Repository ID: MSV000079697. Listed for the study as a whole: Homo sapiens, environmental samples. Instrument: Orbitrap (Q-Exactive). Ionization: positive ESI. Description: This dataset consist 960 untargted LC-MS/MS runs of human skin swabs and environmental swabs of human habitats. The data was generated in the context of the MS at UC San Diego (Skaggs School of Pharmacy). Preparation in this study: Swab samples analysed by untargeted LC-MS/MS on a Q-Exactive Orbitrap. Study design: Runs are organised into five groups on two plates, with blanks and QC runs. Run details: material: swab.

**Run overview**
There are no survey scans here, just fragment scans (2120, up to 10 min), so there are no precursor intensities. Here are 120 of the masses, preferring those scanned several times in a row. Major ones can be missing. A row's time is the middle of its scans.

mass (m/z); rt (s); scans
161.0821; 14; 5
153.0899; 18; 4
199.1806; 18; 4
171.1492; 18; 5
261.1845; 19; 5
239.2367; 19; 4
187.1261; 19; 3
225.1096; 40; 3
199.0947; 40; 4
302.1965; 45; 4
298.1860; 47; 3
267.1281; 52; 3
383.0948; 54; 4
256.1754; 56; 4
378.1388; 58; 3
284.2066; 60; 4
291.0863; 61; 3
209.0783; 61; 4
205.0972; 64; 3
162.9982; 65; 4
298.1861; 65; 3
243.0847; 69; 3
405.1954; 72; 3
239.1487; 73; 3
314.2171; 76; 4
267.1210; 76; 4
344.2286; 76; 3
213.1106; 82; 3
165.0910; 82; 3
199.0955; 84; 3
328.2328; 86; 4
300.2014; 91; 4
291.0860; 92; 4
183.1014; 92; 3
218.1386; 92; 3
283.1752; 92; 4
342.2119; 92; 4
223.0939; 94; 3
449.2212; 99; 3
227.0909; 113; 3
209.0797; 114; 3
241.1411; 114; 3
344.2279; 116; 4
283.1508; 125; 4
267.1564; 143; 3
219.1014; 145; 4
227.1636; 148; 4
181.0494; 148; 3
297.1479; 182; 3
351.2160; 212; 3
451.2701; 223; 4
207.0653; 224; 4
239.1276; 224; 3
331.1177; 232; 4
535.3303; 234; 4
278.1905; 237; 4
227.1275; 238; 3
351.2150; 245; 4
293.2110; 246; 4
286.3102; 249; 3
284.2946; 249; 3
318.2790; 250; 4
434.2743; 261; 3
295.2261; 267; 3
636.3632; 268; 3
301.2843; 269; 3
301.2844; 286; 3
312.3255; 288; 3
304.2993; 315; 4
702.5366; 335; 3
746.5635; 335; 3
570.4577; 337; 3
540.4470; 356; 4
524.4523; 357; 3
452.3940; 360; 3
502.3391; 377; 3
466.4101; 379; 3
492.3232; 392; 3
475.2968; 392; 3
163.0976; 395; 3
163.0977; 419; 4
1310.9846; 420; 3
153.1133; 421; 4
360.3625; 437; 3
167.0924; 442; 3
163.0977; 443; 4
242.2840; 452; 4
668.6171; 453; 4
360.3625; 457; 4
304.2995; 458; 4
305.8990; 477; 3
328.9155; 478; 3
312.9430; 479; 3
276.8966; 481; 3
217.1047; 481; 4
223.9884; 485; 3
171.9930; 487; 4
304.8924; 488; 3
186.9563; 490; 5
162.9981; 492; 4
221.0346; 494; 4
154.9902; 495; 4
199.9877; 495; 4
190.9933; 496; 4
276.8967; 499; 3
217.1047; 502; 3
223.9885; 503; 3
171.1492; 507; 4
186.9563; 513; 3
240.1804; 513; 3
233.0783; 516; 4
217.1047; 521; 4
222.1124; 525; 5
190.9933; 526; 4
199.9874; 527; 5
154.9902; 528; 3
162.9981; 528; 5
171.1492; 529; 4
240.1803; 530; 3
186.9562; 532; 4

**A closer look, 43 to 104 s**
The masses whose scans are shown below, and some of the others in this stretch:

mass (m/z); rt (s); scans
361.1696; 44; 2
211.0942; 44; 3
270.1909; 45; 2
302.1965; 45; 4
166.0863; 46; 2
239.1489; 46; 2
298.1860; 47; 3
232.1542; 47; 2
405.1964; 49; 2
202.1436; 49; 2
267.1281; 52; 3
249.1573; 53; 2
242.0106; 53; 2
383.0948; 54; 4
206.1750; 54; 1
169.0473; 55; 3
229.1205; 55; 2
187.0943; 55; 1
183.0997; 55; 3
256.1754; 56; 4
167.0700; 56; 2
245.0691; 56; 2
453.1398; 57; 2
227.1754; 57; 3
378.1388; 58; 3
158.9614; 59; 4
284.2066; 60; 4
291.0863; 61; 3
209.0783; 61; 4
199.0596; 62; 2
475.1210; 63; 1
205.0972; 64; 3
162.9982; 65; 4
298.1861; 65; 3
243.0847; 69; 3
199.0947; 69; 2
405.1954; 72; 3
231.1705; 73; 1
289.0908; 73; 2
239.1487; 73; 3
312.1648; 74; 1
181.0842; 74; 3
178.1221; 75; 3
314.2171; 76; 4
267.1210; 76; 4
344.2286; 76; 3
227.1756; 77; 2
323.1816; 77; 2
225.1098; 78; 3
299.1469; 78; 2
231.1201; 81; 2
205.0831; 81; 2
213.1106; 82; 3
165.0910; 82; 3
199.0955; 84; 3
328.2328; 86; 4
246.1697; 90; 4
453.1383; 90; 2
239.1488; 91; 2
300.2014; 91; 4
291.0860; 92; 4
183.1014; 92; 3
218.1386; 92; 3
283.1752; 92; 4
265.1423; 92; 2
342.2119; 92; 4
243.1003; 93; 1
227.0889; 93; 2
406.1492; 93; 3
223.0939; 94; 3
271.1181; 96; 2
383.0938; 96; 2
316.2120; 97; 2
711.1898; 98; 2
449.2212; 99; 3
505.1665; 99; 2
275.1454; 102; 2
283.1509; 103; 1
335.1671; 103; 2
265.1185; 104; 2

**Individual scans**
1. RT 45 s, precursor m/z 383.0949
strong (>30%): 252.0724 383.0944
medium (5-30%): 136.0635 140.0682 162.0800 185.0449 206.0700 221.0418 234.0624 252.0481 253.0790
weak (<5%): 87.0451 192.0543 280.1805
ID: Ion formula probably C15H20NaO10+. Much of the strong signal is not assigned to this ion.

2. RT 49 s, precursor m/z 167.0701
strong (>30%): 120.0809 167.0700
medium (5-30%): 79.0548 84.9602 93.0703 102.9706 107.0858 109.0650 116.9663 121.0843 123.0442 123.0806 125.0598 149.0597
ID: Neutral losses: C2H2O to 125.0598. By mass alone: 125.0598 C7H9O2+, 123.0806 C8H11O+, 123.0442 C7H7O2+, 109.0650 C7H9O+, 107.0858 C8H11+, 93.0703 C7H9+, 79.0548 C6H7+. Formula: undetermined. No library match.

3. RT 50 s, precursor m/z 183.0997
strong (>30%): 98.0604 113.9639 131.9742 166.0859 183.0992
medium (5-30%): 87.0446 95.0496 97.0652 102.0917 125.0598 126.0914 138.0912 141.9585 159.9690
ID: Composition C6H11N6O+; not identified further. Much of the strong signal is not assigned to this ion.

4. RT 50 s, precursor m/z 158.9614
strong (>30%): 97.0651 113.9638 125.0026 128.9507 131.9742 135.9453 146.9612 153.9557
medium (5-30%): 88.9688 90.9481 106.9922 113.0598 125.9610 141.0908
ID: Reads as salt cluster ion.

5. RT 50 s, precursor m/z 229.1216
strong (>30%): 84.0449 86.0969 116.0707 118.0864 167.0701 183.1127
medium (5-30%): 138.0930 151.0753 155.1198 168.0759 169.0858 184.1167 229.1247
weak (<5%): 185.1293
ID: By mass alone: 86.0969 C5H12N+. Commonly read as 86.0969 (leucine or isoleucine immonium), though other structures fit. Formula: undetermined. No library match.

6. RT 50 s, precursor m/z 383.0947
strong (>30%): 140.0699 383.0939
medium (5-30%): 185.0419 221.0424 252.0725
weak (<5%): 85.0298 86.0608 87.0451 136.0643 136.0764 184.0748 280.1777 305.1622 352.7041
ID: Composition C15H20NaO10+; not identified further.

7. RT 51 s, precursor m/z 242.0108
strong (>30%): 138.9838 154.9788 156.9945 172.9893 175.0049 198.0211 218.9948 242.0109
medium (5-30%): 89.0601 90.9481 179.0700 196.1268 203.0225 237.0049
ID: Likely iron adduct ion: FeC8H12NO4+.

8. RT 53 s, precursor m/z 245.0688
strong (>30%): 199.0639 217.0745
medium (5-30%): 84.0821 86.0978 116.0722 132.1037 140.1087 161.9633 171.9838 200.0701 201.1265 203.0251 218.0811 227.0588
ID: Reads as metal adduct ion. A better scan would help confirm this.

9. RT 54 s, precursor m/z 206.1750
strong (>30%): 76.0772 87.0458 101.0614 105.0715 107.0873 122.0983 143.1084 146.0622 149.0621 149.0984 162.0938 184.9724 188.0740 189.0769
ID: Ion formula probably C10H24NO3+. A better scan would help confirm this. Much of the strong signal is not assigned to this ion.

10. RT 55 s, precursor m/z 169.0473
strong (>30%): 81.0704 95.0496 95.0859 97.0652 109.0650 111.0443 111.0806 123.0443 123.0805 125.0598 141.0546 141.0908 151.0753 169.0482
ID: Ion formula probably C6H10NaO4+. A better scan would help confirm this. Much of the strong signal is not assigned to this ion.

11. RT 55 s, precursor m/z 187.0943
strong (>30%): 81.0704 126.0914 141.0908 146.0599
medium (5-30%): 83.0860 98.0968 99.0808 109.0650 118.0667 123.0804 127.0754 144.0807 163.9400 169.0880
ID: Likely formula C9H14O4 ([M+H]+, ion C9H15O4+). Much of the strong signal is not assigned to this ion.

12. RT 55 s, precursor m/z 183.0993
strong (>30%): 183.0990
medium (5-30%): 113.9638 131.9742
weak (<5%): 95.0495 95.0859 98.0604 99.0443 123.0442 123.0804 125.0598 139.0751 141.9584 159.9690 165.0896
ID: Composition C6H11N6O+; not identified further.

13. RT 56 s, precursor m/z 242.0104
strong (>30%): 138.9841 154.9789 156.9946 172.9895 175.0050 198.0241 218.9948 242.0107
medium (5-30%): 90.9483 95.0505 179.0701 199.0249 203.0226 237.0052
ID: Likely iron adduct ion: FeC8H12NO4+.

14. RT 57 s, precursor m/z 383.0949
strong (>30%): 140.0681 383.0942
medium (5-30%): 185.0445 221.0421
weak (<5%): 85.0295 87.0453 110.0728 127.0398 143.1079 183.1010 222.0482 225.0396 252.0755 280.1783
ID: Composition C15H20NaO10+; not identified further.

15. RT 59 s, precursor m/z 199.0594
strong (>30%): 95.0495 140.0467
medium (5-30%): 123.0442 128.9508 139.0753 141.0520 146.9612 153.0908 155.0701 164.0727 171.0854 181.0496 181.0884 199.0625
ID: [M+H]+ of C9H10O5; a weak lead is Syringic acid, COc1cc(C(=O)O)cc(OC)c1O or something close to it. Class: Benzene and substituted derivatives.
Chance of each structure for C9H10O5 [M+H]+: Syringic acid, COc1cc(C(=O)O)cc(OC)c1O: 0.34; 3-Hydroxy-4,5-dimethoxybenzoic acid, COc1cc(C(=O)O)cc(O)c1OC: 0.16; none of these: 0.50
Assigned peaks: m/z 95.0495 C6H7O+ (C3H4O4 lost); m/z 123.0442 C7H7O2+ (C2H4O3 lost); m/z 140.0467 C7H8O3+•; m/z 155.0701 C8H11O3+ (CO2 lost); m/z 181.0496 C9H9O4+ (H2O lost); m/z 199.0625 precursor

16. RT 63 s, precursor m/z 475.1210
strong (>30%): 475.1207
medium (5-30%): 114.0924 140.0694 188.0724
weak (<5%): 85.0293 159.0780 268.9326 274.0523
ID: Composition C21H24NaO11+; not identified further. This ion alone may not settle the call.

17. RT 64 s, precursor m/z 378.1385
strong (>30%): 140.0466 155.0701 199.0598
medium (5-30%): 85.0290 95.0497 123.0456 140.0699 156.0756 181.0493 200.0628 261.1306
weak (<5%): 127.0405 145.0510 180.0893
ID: Glucosyringic acid, COc1cc(C(=O)O)cc(OC)c1OC1OC(CO)C(O)C(O)C1O or a close isomer (C15H20O10, [M+NH4]+).
Chance of each structure for C15H20O10 [M+NH4]+: Glucosyringic acid, COc1cc(C(=O)O)cc(OC)c1OC1OC(CO)C(O)C(O)C1O: 0.40; Benzoic acid + 1O, 2MeO, O-Hex, COc1cc(C(=O)OC2OC(CO)C(O)C(O)C2O)cc(OC)c1O: 0.12; none of these: 0.48
Assigned peaks: m/z 85.0290 C4H5O2+; m/z 95.0497 C6H7O+; m/z 140.0466 C7H8O3+•; m/z 155.0701 C8H11O3+; m/z 181.0493 C9H9O4+ (C6H15NO6 lost); m/z 199.0598 C9H11O5+ (C6H13NO5 lost)

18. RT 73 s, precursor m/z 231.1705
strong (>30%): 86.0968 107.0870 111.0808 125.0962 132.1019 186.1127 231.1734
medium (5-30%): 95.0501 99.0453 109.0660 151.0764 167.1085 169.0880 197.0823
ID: Likely formula C11H22N2O3 ([M+H]+, ion C11H23N2O3+).
Assigned peaks: m/z 86.0968 C5H12N+ (C6H11NO3 lost); m/z 95.0501 C6H7O+; m/z 111.0808 C7H11O+ (C4H12N2O2 lost); m/z 125.0962 C8H13O+ (C3H10N2O2 lost); m/z 132.1019 C6H14NO2+ (C5H9NO lost); m/z 186.1127 C9H16NO3+ (C2H7N lost)

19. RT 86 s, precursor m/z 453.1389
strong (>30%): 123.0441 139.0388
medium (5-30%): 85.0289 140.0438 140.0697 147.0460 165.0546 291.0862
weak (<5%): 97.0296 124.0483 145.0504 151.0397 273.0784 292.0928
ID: [M+H]+ of C21H24O11; a weak lead is Catechin 7-O-glucopyranoside, OCC1OC(Oc2cc(O)c3c(c2)OC(c2ccc(O)c(O)c2)C(O)C3)C(O)C(O)C1O or something close to it.
Assigned peaks: m/z 85.0289 C4H5O2+; m/z 123.0441 C7H7O2+; m/z 139.0388 C7H7O3+; m/z 165.0546 C9H9O3+; m/z 291.0862 C15H15O6+ (C6H10O5 lost)

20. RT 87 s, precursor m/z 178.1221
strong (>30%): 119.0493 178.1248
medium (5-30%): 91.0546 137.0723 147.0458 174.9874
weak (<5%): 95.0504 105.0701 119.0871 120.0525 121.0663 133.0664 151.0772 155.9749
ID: Neutral losses: C3H9N to 119.0493. By mass alone: 105.0701 C8H9+, 91.0546 C7H7+. Commonly read as 91.0546 (benzyl or tropylium), though other structures fit. Formula: undetermined. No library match.

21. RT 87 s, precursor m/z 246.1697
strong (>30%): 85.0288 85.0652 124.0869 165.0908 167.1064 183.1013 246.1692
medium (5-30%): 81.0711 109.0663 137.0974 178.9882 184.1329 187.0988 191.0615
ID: Ion formula probably C12H24NO4+.

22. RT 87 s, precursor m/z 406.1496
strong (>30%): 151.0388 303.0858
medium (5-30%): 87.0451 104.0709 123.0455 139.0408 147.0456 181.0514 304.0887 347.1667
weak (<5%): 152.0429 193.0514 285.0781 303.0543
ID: Likely formula C20H23NO8 ([M+H]+, ion C20H24NO8+). A better scan would help confirm this.
Assigned peaks: m/z 104.0709 C4H10NO2+; m/z 151.0388 C8H7O3+; m/z 303.0858 C16H15O6+ (C4H9NO2 lost)

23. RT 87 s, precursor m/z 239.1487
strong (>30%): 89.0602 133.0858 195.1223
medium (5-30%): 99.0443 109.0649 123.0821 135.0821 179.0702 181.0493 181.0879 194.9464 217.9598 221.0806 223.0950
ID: Ion formula probably C10H23O6+.

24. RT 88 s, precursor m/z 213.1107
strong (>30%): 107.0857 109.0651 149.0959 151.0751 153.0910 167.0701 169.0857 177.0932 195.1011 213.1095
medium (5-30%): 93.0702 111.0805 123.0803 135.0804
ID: Neutral losses: H2O to 195.1011, C2H6O to 167.0701, C2H4O2 to 153.0910, CH2O2 + H2O to 149.0959. By mass alone: 111.0805 C7H11O+, 109.0651 C7H9O+, 107.0857 C8H11+, 93.0702 C7H9+. Formula: undetermined. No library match.

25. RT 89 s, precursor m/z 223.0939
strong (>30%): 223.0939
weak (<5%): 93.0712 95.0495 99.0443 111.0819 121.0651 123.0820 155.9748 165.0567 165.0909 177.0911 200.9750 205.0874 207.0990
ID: Composition C10H16NaO4+; not identified further. A better scan would help confirm this.

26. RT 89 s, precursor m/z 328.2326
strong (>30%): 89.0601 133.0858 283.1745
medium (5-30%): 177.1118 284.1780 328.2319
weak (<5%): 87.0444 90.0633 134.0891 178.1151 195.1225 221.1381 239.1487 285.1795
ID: [M+NH4]+ of C14H30O7; best candidate, uncertain: CCOCCOCCOCCOCCOCCOCCO. Class: Organooxygen compounds.
Chance of each structure for C14H30O7 [M+NH4]+: CCOCCOCCOCCOCCOCCOCCO: 0.62; none of these: 0.38
Assigned peaks: m/z 89.0601 C4H9O2+; m/z 177.1118 C8H17O4+; m/z 195.1225 C8H19O5+ (C6H15NO2 lost); m/z 239.1487 C10H23O6+ (C4H11NO lost); m/z 283.1745 C12H27O7+ (C2H7N lost); m/z 328.2319 precursor

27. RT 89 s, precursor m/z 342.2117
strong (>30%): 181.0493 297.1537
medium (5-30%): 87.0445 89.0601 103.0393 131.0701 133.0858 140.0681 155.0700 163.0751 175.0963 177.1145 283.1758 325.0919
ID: Ion formula probably C14H32NO8+.
Assigned peaks: m/z 87.0445 C4H7O2+; m/z 89.0601 C4H9O2+; m/z 103.0393 C4H7O3+; m/z 131.0701 C6H11O3+; m/z 155.0700 C8H11O3+; m/z 163.0751 C10H11O2+; m/z 175.0963 C8H15O4+; m/z 181.0493 C9H9O4+; m/z 283.1758 C12H27O7+ (C2H5NO lost); m/z 297.1537 C12H25O8+ (C2H7N lost)

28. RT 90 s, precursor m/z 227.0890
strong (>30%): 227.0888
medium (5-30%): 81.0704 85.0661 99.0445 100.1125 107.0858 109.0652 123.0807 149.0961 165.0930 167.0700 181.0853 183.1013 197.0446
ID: By mass alone: 99.0445 C5H7O2+, 81.0704 C6H9+. Formula: undetermined. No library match.

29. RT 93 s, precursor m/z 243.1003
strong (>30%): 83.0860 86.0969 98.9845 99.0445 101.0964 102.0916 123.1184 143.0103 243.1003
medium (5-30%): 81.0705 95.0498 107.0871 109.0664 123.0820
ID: By mass alone: 102.0916 C5H12NO+, 101.0964 C6H13O+, 99.0445 C5H7O2+, 95.0498 C6H7O+, 86.0969 C5H12N+, 83.0860 C6H11+, 81.0705 C6H9+. Commonly read as 86.0969 (leucine or isoleucine immonium), though other structures fit. Formula: undetermined. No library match.

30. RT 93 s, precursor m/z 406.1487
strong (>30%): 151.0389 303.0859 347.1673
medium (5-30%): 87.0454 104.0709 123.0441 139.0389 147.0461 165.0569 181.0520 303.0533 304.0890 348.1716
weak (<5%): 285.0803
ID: Likely formula C20H23NO8 ([M+H]+, ion C20H24NO8+).
Chance of each structure for C20H23NO8 [M+H]+: O=C(O)CCCNCc1c(O)cc(O)c2c1OC(c1ccc(O)c(O)c1)C(O)C2 (in silico): 0.14; none of these: 0.86
Assigned peaks: m/z 104.0709 C4H10NO2+; m/z 123.0441 C7H7O2+; m/z 139.0389 C7H7O3+; m/z 151.0389 C8H7O3+; m/z 303.0859 C16H15O6+ (C4H9NO2 lost)

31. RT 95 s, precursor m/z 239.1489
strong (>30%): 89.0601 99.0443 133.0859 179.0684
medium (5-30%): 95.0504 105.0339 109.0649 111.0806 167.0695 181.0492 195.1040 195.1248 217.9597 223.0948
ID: [M+H]+ of C10H22O6; a weak lead is pentaethylene glycol, OCCOCCOCCOCCOCCO or something close to it.

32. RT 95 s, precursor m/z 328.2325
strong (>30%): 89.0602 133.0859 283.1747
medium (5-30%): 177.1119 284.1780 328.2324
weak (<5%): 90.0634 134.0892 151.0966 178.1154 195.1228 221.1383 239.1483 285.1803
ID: [M+NH4]+ of C14H30O7; best candidate, uncertain: CCOCCOCCOCCOCCOCCOCCO.
Chance of each structure for C14H30O7 [M+NH4]+: CCOCCOCCOCCOCCOCCOCCO: 0.62; none of these: 0.38
Assigned peaks: m/z 89.0602 C4H9O2+; m/z 177.1119 C8H17O4+; m/z 195.1228 C8H19O5+ (C6H15NO2 lost); m/z 239.1483 C10H23O6+ (C4H11NO lost); m/z 283.1747 C12H27O7+ (C2H7N lost); m/z 328.2324 precursor

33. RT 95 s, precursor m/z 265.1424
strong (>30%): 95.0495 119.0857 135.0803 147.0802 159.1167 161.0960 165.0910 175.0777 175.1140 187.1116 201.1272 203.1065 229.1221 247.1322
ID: Neutral losses: H2O to 247.1322, 2 H2O to 229.1221, CH2O2 + H2O to 201.1272, C6H10O4 to 119.0857. By mass alone: 159.1167 C12H15+, 119.0857 C9H11+, 95.0495 C6H7O+. Formula: undetermined. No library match.

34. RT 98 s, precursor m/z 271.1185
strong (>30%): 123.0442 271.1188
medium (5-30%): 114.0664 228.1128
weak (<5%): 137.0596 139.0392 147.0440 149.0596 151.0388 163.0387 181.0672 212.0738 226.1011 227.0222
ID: Neutral losses: HNCO to 228.1128. By mass alone: 139.0392 C7H7O3+, 123.0442 C7H7O2+. Formula candidates: C14H15N4O2+ 0.41; C13H19O6+ 0.22. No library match.

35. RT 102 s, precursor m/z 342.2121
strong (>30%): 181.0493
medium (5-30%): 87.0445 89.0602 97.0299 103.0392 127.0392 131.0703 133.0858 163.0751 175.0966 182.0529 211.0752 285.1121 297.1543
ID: Ion formula probably C14H32NO8+.
Assigned peaks: m/z 87.0445 C4H7O2+; m/z 89.0602 C4H9O2+; m/z 103.0392 C4H7O3+; m/z 127.0392 C6H7O3+; m/z 131.0703 C6H11O3+; m/z 163.0751 C10H11O2+; m/z 175.0966 C8H15O4+; m/z 181.0493 C9H9O4+; m/z 297.1543 C12H25O8+ (C2H7N lost)

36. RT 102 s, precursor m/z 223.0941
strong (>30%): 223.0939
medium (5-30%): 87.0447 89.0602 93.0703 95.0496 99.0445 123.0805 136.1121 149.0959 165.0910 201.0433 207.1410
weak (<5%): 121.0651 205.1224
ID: Ion formula probably C10H16NaO4+.

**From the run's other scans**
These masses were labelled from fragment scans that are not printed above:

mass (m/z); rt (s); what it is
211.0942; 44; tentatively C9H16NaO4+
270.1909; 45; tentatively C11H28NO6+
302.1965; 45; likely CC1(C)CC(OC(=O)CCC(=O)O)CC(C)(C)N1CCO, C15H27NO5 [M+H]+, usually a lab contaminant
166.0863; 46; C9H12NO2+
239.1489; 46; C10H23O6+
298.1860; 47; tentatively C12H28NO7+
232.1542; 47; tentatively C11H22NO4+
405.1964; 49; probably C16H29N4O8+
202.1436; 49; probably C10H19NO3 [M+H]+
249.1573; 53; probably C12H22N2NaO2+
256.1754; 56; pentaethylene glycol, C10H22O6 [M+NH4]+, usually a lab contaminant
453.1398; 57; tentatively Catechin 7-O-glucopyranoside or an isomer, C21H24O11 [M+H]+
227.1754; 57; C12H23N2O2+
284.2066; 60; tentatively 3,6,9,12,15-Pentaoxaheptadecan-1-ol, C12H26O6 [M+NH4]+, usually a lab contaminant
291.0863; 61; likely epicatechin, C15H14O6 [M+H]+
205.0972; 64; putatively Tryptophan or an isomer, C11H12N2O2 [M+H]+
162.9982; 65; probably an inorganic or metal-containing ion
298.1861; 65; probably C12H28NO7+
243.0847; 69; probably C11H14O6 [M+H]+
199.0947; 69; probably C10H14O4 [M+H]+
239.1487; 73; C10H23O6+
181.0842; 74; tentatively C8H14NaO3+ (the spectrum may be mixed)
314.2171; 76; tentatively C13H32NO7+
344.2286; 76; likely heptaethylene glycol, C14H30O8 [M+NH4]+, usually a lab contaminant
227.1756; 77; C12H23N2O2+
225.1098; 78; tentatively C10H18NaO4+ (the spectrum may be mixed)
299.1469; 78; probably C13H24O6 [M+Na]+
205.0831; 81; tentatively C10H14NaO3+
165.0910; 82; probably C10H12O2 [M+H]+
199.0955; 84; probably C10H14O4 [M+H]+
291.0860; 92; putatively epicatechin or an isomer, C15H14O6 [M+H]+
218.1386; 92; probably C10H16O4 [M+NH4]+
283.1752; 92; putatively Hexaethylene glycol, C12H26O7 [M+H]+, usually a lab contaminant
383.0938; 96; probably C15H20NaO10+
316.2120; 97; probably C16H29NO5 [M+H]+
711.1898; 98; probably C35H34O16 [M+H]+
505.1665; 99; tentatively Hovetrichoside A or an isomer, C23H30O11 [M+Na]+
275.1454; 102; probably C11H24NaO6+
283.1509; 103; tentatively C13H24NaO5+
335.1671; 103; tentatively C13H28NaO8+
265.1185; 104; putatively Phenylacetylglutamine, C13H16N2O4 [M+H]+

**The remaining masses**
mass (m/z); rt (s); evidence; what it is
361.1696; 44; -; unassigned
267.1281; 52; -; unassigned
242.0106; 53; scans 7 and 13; probably an iron adduct ion
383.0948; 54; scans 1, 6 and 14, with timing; probably [M+Na]+ of the molecule that gives 378.1388 (Glucosyringic acid or an isomer)
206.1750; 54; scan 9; tentatively C10H24NO3+ (the spectrum may be mixed)
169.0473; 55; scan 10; tentatively C6H10NaO4+ (the spectrum may be mixed)
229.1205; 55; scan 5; unassigned
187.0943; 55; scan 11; probably C9H14O4 [M+H]+ (the spectrum may be mixed)
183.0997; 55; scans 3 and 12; probably C6H11N6O+ (the spectrum may be mixed)
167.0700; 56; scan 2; unassigned
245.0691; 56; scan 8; probably a metal adduct ion
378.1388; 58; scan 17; Glucosyringic acid or an isomer, C15H20O10 [M+NH4]+
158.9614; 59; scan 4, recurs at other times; probably a salt cluster ion (perhaps background, or a peak's tail)
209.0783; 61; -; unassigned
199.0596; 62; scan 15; tentatively Syringic acid or an isomer, C9H10O5 [M+H]+
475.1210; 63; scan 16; probably C21H24NaO11+
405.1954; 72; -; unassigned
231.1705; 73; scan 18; probably C11H22N2O3 [M+H]+
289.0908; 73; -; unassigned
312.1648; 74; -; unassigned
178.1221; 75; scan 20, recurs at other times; unassigned (perhaps background, or a peak's tail)
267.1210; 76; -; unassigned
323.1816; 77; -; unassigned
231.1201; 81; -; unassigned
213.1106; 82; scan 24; unassigned
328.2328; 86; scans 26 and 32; tentatively CCOCCOCCOCCOCCOCCOCCO, C14H30O7 [M+NH4]+, usually a lab contaminant
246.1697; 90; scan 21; tentatively C12H24NO4+
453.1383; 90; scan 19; tentatively Catechin 7-O-glucopyranoside or an isomer, C21H24O11 [M+H]+
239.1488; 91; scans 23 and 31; tentatively pentaethylene glycol or an isomer, C10H22O6 [M+H]+, usually a lab contaminant
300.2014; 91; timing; probably [M+NH4]+ of the molecule that gives 283.1752 (putatively Hexaethylene glycol), usually a lab contaminant
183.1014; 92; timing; probably [M+H-H2O]+ of the molecule that gives 218.1386 (C10H16O4)
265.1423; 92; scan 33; unassigned
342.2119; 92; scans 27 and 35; tentatively C14H32NO8+
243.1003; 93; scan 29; unassigned
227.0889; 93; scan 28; unassigned
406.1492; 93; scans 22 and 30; probably C20H23NO8 [M+H]+
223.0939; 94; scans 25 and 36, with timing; probably [M+Na]+ of the molecule that gives 218.1386 (C10H16O4)
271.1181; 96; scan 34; unassigned
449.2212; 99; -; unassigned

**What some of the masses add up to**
- At 58 s, 2 masses probably come from one molecule, Glucosyringic acid or an isomer (C15H20O10): 378.1388 [M+NH4]+ and 383.0948 [M+Na]+.
- At 92 s, 3 masses probably come from one molecule, C10H16O4: 218.1386 [M+NH4]+, 223.0939 [M+Na]+ and 183.1014 [M+H-H2O]+.
- At 92 s, 2 masses probably come from one molecule, putatively Hexaethylene glycol (C12H26O7), usually a lab contaminant: 283.1752 [M+H]+ and 300.2014 [M+NH4]+.